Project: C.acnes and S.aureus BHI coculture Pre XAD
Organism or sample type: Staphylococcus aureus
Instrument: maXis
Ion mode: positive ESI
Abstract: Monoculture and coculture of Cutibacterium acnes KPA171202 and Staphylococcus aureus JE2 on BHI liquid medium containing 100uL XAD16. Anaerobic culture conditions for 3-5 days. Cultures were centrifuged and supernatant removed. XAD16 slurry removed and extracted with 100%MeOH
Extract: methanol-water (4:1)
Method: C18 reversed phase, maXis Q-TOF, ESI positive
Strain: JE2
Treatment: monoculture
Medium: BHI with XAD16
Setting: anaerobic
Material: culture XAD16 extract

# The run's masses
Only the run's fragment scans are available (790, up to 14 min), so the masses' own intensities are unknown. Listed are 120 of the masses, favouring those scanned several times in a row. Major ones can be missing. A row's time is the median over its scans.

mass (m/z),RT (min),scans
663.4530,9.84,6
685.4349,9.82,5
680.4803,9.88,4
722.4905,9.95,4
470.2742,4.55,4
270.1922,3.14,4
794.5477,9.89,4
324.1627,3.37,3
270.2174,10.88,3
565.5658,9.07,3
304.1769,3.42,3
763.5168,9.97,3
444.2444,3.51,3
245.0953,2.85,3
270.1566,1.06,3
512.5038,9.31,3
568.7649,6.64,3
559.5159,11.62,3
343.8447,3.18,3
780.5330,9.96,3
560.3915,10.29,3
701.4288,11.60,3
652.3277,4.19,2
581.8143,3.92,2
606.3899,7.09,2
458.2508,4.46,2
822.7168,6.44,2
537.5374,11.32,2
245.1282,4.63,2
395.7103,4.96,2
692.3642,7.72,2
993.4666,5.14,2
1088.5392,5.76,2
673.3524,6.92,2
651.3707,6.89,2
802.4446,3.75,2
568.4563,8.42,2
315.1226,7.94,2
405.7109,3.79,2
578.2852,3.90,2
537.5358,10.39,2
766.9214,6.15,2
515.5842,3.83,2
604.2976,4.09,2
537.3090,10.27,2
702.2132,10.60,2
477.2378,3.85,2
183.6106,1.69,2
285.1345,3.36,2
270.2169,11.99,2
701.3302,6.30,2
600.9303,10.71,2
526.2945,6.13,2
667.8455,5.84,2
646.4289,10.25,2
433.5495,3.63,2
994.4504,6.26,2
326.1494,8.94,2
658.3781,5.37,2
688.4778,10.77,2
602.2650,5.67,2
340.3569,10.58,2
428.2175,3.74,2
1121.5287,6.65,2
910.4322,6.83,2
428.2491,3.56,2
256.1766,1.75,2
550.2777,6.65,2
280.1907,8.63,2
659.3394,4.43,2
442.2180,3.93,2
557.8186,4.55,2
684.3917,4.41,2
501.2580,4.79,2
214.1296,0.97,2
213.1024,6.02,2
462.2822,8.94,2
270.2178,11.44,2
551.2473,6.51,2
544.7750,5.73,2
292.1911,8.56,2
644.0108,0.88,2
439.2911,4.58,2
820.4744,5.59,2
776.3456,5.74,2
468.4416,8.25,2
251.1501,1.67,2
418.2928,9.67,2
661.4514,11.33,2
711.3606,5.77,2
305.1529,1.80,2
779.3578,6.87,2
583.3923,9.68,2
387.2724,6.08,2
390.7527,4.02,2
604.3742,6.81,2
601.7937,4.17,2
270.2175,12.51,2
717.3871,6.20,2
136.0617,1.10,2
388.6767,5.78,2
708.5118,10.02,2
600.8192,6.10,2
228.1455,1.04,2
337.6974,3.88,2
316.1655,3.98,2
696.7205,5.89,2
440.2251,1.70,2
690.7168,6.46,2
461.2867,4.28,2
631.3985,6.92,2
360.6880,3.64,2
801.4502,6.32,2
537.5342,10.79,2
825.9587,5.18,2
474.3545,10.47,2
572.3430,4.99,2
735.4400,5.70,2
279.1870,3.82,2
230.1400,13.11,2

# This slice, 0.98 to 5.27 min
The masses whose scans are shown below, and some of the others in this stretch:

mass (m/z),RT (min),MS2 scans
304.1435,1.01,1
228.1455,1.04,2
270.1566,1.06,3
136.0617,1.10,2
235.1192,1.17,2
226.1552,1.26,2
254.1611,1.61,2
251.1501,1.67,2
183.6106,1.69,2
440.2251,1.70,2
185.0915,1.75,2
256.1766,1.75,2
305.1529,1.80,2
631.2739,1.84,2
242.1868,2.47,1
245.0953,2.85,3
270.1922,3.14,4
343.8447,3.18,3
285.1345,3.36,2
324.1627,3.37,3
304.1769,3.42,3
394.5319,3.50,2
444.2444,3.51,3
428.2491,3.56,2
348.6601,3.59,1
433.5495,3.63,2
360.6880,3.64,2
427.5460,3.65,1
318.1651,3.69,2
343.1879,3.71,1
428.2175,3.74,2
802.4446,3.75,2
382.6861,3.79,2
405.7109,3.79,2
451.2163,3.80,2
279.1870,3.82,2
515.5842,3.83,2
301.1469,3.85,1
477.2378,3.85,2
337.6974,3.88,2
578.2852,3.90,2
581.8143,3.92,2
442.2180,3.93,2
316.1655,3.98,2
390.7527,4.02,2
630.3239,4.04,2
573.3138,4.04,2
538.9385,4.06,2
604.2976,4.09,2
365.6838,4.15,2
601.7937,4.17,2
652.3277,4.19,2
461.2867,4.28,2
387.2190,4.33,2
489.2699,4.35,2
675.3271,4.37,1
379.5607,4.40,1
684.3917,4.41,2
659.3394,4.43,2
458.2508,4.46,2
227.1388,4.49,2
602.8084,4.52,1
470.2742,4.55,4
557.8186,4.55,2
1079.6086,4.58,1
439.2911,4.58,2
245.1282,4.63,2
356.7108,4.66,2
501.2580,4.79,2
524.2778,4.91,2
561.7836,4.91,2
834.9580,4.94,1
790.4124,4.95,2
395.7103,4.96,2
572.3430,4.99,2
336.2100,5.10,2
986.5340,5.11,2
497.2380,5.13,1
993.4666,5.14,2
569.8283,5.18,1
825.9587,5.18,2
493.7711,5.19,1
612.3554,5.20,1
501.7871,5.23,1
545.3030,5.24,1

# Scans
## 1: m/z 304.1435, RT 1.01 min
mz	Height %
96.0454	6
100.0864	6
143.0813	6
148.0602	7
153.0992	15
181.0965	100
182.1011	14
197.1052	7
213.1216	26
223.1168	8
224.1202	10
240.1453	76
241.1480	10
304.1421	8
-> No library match. No confident formula. By mass alone: 143.0813 C6H11N2O2+, 100.0864 C4H10N3+.

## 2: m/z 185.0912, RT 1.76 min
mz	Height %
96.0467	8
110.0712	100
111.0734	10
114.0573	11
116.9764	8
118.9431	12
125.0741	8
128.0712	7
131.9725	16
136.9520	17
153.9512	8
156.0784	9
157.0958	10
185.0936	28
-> Ion formula probably C8H13N2O3+. This scan alone may not settle the call.

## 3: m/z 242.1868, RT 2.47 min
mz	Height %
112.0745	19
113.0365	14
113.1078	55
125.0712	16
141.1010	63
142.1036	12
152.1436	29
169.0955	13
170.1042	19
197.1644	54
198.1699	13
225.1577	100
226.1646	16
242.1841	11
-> Composition C12H24N3O2+; not identified further. This scan alone may not settle the call.

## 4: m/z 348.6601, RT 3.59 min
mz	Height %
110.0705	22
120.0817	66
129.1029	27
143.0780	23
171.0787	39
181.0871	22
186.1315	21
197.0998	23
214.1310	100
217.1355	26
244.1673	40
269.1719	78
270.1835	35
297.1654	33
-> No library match. No confident formula. By mass alone: 129.1029 C6H13N2O+, 110.0705 C5H8N3+.

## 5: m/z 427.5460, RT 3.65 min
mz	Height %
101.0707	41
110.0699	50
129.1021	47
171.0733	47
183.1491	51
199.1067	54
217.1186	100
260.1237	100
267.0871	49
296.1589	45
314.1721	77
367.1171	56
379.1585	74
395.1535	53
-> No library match. No confident formula. By mass alone: 129.1021 C6H13N2O+, 101.0707 C4H9N2O+.

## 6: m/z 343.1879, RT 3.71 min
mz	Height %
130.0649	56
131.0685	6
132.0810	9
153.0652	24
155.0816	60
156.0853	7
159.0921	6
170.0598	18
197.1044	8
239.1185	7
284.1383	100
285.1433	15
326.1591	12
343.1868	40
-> [M+H]+ of C17H22N6O2; a weak lead is NC(N)=NCCCC1NC(=O)C(Cc2c[nH]c3ccccc23)NC1=O or something close to it. Likely class: Indoles and derivatives.
Peak assignments:
  m/z 130.0649 C9H8N+
  m/z 132.0810 C9H10N+
  m/z 153.0652 C7H9N2O2+
  m/z 155.0816 C7H11N2O2+
  m/z 159.0921 C10H11N2+
  m/z 170.0598 C11H8NO+
  m/z 239.1185 C15H15N2O+
  m/z 284.1383 C16H18N3O2+ (CH5N3 lost)
  m/z 343.1868 precursor

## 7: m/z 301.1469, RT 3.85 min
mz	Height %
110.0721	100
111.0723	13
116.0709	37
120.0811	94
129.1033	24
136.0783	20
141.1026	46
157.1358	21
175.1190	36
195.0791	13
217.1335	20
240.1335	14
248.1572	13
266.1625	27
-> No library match. No confident formula. By mass alone: 141.1026 C7H13N2O+, 120.0811 C8H10N+, 116.0709 C5H10NO2+.

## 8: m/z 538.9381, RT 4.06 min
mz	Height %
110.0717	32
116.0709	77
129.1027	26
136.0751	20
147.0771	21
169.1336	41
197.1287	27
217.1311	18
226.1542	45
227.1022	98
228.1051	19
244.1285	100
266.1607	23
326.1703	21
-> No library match. No confident formula. By mass alone: 169.1336 C9H17N2O+, 129.1027 C6H13N2O+, 116.0709 C5H10NO2+.

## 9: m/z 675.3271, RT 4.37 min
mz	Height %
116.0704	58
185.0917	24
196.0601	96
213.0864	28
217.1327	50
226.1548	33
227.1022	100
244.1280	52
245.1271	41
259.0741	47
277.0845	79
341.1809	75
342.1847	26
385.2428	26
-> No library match. No confident formula. By mass alone: 116.0704 C5H10NO2+.

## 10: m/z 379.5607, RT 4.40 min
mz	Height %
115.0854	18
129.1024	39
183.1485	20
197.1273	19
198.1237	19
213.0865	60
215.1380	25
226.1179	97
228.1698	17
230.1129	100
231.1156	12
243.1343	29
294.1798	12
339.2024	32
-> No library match. No confident formula. By mass alone: 129.1024 C6H13N2O+.

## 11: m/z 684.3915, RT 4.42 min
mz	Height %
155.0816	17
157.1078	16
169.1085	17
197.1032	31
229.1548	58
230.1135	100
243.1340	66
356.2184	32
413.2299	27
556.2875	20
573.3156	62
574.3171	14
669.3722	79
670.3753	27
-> C31H54N7O10+; most likely C31H53N7O10 as [M+H]+. No structure assigned. Likely class: Carboxylic acids and derivatives. This scan alone may not settle the call.
Peak assignments:
  m/z 155.0816 C7H11N2O2+
  m/z 157.1078 C6H13N4O+
  m/z 169.1085 C7H13N4O+
  m/z 197.1032 C8H13N4O2+
  m/z 229.1548 C11H21N2O3+
  m/z 556.2875 C26H42N3O10+
  m/z 573.3156 C29H43N5O7+•

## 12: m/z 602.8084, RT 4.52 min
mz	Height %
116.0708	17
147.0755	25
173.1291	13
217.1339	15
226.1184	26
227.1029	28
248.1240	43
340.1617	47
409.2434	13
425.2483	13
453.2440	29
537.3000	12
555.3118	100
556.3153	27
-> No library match. No confident formula. By mass alone: 147.0755 C5H11N2O3+, 116.0708 C5H10NO2+.

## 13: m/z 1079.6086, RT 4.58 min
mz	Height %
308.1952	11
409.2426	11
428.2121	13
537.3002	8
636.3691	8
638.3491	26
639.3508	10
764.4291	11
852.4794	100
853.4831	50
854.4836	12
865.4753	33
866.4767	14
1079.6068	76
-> [M+H]+ of C49H82N12O15; a weak lead is CCC(C)C(NC(=O)C(N)CC(N)=O)C(=O)N1CCCC1C(=O)N1CCCC1C(=O)NC(CC(C)C)C(=O)NC(C(=O)NC(CCC(N)=O)C(=O)NC(C(=O)N1CCCC1C(=O)NC(C(=O)O)C(C)C)C(C)O)C(C)O or something close to it. Likely class: Polypeptides.
Possible structures for C49H82N12O15 [M+H]+ (probability):
  CCC(C)C(NC(=O)C(N)CC(N)=O)C(=O)N1CCCC1C(=O)N1CCCC1C(=O)NC(CC(C)C)C(=O)NC(C(=O)NC(CCC(N)=O)C(=O)NC(C(=O)N1CCCC1C(=O)NC(C(=O)O)C(C)C)C(C)O)C(C)O, p=0.34
  CC(C)CC(NC(=O)C1CCCN1C(=O)C1CCCN1C(=O)C(CC(C)C)NC(=O)C(N)CC(N)=O)C(=O)NC(C(=O)NC(CCC(N)=O)C(=O)NC(C(=O)N1CCCC1C(=O)NC(C(=O)O)C(C)C)C(C)O)C(C)O (in silico), p=0.03
  not listed, p=0.63

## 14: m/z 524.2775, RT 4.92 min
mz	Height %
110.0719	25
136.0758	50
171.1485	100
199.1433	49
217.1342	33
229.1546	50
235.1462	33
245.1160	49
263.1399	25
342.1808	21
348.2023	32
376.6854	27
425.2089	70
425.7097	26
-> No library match. No confident formula. By mass alone: 136.0758 C8H10NO+.

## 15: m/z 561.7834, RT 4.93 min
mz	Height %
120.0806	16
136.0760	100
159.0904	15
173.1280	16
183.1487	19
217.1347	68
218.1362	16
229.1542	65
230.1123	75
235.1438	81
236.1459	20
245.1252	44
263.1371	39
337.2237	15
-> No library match. No confident formula. By mass alone: 136.0760 C8H10NO+, 120.0806 C8H10N+.

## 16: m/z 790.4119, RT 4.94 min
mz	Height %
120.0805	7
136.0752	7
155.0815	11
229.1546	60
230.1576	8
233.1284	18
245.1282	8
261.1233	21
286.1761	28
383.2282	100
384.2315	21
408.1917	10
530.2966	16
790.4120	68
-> [M+H]+ of C41H55N7O9; probably CCC(C)C(NC(=O)C1CCCN1C(=O)CNC(=O)C1CCCN1C(=O)C(Cc1ccccc1)NC(=O)C1CCCN1C(=O)C(N)Cc1ccc(O)cc1)C(=O)O or a near isomer.
Peak assignments:
  m/z 120.0805 C8H10N+
  m/z 136.0752 C8H10NO+
  m/z 155.0815 C7H11N2O2+
  m/z 229.1546 C11H21N2O3+
  m/z 233.1284 C13H17N2O2+
  m/z 245.1282 C14H17N2O2+
  m/z 261.1233 C14H17N2O3+
  m/z 530.2966 C27H40N5O6+
  m/z 790.4120 precursor

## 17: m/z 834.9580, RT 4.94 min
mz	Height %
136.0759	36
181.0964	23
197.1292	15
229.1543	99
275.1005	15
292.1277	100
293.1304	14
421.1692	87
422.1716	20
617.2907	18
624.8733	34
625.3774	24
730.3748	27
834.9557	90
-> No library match. No confident formula. By mass alone: 136.0759 C8H10NO+.

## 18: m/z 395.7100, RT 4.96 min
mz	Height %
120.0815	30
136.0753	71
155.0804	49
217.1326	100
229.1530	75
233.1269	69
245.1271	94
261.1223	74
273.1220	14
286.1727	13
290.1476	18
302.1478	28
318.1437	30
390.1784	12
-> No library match. No confident formula. By mass alone: 120.0815 C8H10N+.

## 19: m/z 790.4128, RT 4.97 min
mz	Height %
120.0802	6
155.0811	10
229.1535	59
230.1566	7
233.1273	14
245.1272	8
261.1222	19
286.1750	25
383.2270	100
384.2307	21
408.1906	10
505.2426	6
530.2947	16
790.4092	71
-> [M+H]+ of C41H55N7O9; probably CCC(C)C(NC(=O)C1CCCN1C(=O)CNC(=O)C1CCCN1C(=O)C(Cc1ccccc1)NC(=O)C1CCCN1C(=O)C(N)Cc1ccc(O)cc1)C(=O)O or a near isomer.
Peak assignments:
  m/z 120.0802 C8H10N+
  m/z 155.0811 C7H11N2O2+
  m/z 229.1535 C11H21N2O3+
  m/z 233.1273 C13H17N2O2+
  m/z 261.1222 C14H17N2O3+
  m/z 286.1750 C13H24N3O4+
  m/z 408.1906 C23H26N3O4+
  m/z 790.4092 precursor

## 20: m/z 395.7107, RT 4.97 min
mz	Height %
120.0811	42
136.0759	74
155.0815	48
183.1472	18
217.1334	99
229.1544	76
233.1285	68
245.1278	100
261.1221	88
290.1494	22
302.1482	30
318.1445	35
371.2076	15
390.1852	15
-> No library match. No confident formula. By mass alone: 155.0815 C7H11N2O2+, 136.0759 C8H10NO+, 120.0811 C8H10N+.

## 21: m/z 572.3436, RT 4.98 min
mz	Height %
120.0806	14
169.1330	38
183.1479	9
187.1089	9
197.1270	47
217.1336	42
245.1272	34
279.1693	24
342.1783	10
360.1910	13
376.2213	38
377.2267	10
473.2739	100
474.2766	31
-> [M+H]+ of C30H45N5O6; a weak lead is CC(C)CC(NC(=O)C(Cc1ccccc1)NC(=O)C1CCCN1C(=O)C1CCCN1C(=O)C(N)C(C)C)C(=O)O or something close to it. Likely class: Polypeptides.
Peak assignments:
  m/z 120.0806 C8H10N+
  m/z 169.1330 C9H17N2O+
  m/z 197.1270 C8H15N5O+•
  m/z 217.1336 C13H17N2O+
  m/z 279.1693 C15H23N2O3+
  m/z 360.1910 C19H26N3O4+
  m/z 376.2213 C20H30N3O4+
  m/z 473.2739 C25H37N4O5+ (C5H9NO lost)
Possible structures for C30H45N5O6 [M+H]+ (probability):
  CC(C)CC(NC(=O)C(Cc1ccccc1)NC(=O)C1CCCN1C(=O)C1CCCN1C(=O)C(N)C(C)C)C(=O)O, p=0.30
  CCC(C)C(NC(=O)C(Cc1ccccc1)NC(=O)C1CCCN1C(=O)C1CCCN1C(=O)C(N)C(C)C)C(=O)O (in silico), p=0.03
  not listed, p=0.67

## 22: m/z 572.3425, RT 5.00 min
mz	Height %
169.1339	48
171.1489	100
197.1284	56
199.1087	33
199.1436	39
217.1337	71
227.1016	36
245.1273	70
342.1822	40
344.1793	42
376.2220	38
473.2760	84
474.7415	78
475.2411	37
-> [M+H]+ of C30H45N5O6; a weak lead is CC(C)CC(NC(=O)C(Cc1ccccc1)NC(=O)C1CCCN1C(=O)C1CCCN1C(=O)C(N)C(C)C)C(=O)O or something close to it. This scan alone may not settle the call.
Peak assignments:
  m/z 169.1339 C9H17N2O+
  m/z 171.1489 C9H19N2O+
  m/z 197.1284 C10H17N2O2+
  m/z 199.1436 C10H19N2O2+
  m/z 217.1337 C13H17N2O+
  m/z 227.1016 C10H15N2O4+
  m/z 245.1273 C14H17N2O2+
  m/z 376.2220 C20H30N3O4+
  m/z 473.2760 C25H37N4O5+ (C5H9NO lost)
  m/z 475.2411 C23H33N5O6+•
Possible structures for C30H45N5O6 [M+H]+ (probability):
  CC(C)CC(NC(=O)C(Cc1ccccc1)NC(=O)C1CCCN1C(=O)C1CCCN1C(=O)C(N)C(C)C)C(=O)O, p=0.27
  CCC(C)C(NC(=O)C(Cc1ccccc1)NC(=O)C1CCCN1C(=O)C1CCCN1C(=O)C(N)C(C)C)C(=O)O (in silico), p=0.03
  not listed, p=0.70

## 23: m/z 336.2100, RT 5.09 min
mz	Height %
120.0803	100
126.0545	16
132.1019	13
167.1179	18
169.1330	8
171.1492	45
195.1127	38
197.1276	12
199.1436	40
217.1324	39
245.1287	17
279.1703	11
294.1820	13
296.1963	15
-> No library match. No confident formula. By mass alone: 171.1492 C9H19N2O+, 167.1179 C9H15N2O+, 132.1019 C6H14NO2+, 120.0803 C8H10N+.

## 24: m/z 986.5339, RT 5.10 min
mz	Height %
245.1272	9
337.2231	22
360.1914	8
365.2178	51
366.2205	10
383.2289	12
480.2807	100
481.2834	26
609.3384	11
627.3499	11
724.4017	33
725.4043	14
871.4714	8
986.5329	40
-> [M+H]+ of C51H71N9O11; a weak lead is CCC(C)C(NC(=O)C1CCCN1C(=O)CNC(=O)C1CCCN1C(=O)C(Cc1ccccc1)NC(=O)C1CCCN1C(=O)C(Cc1ccc(O)cc1)NC(=O)C(N)C(C)C)C(=O)N1CCCC1C(=O)O or something close to it.

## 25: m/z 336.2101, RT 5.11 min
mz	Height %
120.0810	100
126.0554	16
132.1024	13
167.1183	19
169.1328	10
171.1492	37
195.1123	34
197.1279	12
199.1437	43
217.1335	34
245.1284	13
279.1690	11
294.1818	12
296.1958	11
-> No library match. No confident formula. By mass alone: 171.1492 C9H19N2O+, 167.1183 C9H15N2O+, 132.1024 C6H14NO2+, 126.0554 C6H8NO2+, 120.0810 C8H10N+.

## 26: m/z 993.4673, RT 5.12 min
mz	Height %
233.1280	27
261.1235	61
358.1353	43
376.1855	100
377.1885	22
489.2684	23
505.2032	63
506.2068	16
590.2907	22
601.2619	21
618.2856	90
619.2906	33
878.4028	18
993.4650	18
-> C47H65N10O14+; most likely C47H64N10O14 as [M+H]+. No structure assigned.
Peak assignments:
  m/z 233.1280 C13H17N2O2+
  m/z 261.1235 C14H17N2O3+
  m/z 993.4650 precursor

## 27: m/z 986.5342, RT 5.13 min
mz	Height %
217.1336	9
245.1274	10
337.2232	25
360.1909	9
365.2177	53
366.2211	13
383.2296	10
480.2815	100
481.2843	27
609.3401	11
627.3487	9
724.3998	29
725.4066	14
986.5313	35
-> [M+H]+ of C51H71N9O11; a weak lead is CCC(C)C(NC(=O)C1CCCN1C(=O)CNC(=O)C1CCCN1C(=O)C(Cc1ccccc1)NC(=O)C1CCCN1C(=O)C(Cc1ccc(O)cc1)NC(=O)C(N)C(C)C)C(=O)N1CCCC1C(=O)O or something close to it. Likely class: Carboxylic acids and derivatives.
Peak assignments:
  m/z 217.1336 C13H17N2O+
  m/z 245.1274 C14H17N2O2+
  m/z 360.1909 C19H26N3O4+
  m/z 986.5313 precursor

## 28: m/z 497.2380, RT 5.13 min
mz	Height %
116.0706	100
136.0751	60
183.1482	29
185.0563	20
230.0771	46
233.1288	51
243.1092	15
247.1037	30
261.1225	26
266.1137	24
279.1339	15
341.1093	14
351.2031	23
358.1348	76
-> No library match. No confident formula. By mass alone: 116.0706 C5H10NO2+.

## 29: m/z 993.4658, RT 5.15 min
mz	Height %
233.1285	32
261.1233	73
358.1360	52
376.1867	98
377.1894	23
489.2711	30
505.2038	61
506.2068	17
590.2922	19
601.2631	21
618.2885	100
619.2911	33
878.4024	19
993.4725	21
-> C47H65N10O14+; most likely C47H64N10O14 as [M+H]+. No structure assigned.
Peak assignments:
  m/z 233.1285 C13H17N2O2+
  m/z 261.1233 C14H17N2O3+
  m/z 993.4725 precursor

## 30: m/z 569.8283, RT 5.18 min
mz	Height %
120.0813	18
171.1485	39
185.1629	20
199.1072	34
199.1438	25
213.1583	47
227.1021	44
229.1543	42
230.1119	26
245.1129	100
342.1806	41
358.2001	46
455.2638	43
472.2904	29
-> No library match. No confident formula. By mass alone: 120.0813 C8H10N+.

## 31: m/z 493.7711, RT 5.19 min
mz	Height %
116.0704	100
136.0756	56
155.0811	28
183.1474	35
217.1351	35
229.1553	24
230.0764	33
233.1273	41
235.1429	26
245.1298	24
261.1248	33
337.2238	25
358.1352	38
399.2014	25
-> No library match. No confident formula. By mass alone: 136.0756 C8H10NO+, 116.0704 C5H10NO2+.

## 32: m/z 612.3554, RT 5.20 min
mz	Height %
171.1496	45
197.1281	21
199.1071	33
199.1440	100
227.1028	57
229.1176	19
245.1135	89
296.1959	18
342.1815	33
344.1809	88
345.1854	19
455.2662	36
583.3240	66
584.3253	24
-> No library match. No confident formula. By mass alone: 171.1496 C9H19N2O+.

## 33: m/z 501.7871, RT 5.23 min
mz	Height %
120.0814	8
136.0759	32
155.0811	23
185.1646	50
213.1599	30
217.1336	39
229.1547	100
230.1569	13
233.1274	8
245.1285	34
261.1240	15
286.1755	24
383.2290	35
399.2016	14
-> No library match. No confident formula. By mass alone: 136.0759 C8H10NO+, 120.0814 C8H10N+.

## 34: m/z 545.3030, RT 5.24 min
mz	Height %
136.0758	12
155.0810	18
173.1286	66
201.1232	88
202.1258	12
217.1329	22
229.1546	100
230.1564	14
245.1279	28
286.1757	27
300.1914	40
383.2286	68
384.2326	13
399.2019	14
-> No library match. Tentative formulas, best first: C30H45N2O5S+ 0.15. By mass alone: 173.1286 C8H17N2O2+, 136.0758 C8H10NO+.

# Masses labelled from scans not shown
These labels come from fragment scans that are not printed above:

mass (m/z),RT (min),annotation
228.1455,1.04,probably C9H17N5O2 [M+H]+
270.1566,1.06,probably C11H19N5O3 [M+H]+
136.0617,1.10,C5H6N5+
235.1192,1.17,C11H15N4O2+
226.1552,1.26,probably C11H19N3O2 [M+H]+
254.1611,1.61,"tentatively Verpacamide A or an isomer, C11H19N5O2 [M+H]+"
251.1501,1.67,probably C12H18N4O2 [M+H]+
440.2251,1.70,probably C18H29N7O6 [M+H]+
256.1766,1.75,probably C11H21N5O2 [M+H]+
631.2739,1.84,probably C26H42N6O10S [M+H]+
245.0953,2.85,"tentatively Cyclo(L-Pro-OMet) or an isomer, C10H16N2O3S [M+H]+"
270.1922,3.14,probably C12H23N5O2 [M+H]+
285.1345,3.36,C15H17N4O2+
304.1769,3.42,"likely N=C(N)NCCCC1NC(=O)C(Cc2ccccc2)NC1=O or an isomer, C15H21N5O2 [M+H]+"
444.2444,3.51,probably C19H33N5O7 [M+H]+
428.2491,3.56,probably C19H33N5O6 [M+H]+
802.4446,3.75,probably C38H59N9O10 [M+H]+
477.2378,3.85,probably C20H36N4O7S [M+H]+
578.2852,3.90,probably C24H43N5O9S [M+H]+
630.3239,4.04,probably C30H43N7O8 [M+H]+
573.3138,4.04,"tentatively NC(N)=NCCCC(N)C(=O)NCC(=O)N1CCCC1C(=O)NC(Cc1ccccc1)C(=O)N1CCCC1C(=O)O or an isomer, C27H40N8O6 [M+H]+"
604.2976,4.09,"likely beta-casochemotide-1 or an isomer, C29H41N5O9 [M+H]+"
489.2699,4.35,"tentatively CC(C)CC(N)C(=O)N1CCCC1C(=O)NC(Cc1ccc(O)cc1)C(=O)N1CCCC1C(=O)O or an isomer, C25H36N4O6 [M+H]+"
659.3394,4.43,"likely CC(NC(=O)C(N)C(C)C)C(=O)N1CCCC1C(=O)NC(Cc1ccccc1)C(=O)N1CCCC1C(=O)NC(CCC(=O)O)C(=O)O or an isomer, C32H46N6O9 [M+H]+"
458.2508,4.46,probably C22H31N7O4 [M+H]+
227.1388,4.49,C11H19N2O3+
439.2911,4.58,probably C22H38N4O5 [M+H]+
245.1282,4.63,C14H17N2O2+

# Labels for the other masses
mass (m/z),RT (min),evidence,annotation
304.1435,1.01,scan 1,unassigned
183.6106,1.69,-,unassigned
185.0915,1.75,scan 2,tentatively C8H13N2O3+
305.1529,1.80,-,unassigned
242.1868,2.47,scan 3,probably C12H24N3O2+
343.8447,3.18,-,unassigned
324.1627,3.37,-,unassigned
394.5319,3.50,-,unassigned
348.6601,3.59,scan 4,unassigned
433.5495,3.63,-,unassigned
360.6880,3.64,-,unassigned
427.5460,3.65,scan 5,unassigned
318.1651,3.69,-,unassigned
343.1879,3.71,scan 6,"tentatively NC(N)=NCCCC1NC(=O)C(Cc2c[nH]c3ccccc23)NC1=O or an isomer, C17H22N6O2 [M+H]+"
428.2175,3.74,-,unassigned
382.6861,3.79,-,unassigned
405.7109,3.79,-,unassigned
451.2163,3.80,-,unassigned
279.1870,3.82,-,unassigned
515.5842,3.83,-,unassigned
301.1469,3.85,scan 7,unassigned
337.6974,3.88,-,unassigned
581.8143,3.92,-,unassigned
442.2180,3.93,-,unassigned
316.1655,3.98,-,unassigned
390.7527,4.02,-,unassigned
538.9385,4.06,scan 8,unassigned
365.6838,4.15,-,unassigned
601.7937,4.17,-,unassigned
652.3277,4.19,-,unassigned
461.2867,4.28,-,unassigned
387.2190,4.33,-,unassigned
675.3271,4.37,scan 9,unassigned
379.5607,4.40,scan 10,unassigned
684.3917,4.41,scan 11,probably C31H53N7O10 [M+H]+
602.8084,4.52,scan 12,unassigned
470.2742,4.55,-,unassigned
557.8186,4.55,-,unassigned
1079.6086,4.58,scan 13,"tentatively CCC(C)C(NC(=O)C(N)CC(N)=O)C(=O)N1CCCC1C(=O)N1CCCC1C(=O)NC(CC(C)C)C(=O)NC(C(=O)NC(CCC(N)=O)C(=O)NC(C(=O)N1CCCC1C(=O)NC(C(=O)O)C(C)C)C(C)O)C(C)O or an isomer, C49H82N12O15 [M+H]+"
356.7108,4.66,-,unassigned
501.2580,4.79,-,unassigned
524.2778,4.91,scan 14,unassigned
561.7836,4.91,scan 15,unassigned
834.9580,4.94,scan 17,unassigned
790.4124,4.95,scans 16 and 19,"likely CCC(C)C(NC(=O)C1CCCN1C(=O)CNC(=O)C1CCCN1C(=O)C(Cc1ccccc1)NC(=O)C1CCCN1C(=O)C(N)Cc1ccc(O)cc1)C(=O)O or an isomer, C41H55N7O9 [M+H]+"
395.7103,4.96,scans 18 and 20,unassigned
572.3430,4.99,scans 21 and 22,"tentatively CC(C)CC(NC(=O)C(Cc1ccccc1)NC(=O)C1CCCN1C(=O)C1CCCN1C(=O)C(N)C(C)C)C(=O)O or an isomer, C30H45N5O6 [M+H]+"
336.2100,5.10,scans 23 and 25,unassigned
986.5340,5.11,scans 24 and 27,"tentatively CCC(C)C(NC(=O)C1CCCN1C(=O)CNC(=O)C1CCCN1C(=O)C(Cc1ccccc1)NC(=O)C1CCCN1C(=O)C(Cc1ccc(O)cc1)NC(=O)C(N)C(C)C)C(=O)N1CCCC1C(=O)O or an isomer, C51H71N9O11 [M+H]+"
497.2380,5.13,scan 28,unassigned
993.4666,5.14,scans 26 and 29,probably C47H64N10O14 [M+H]+
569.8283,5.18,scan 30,unassigned
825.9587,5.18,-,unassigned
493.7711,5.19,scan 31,unassigned
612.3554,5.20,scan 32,unassigned
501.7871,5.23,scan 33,unassigned
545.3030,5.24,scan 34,unassigned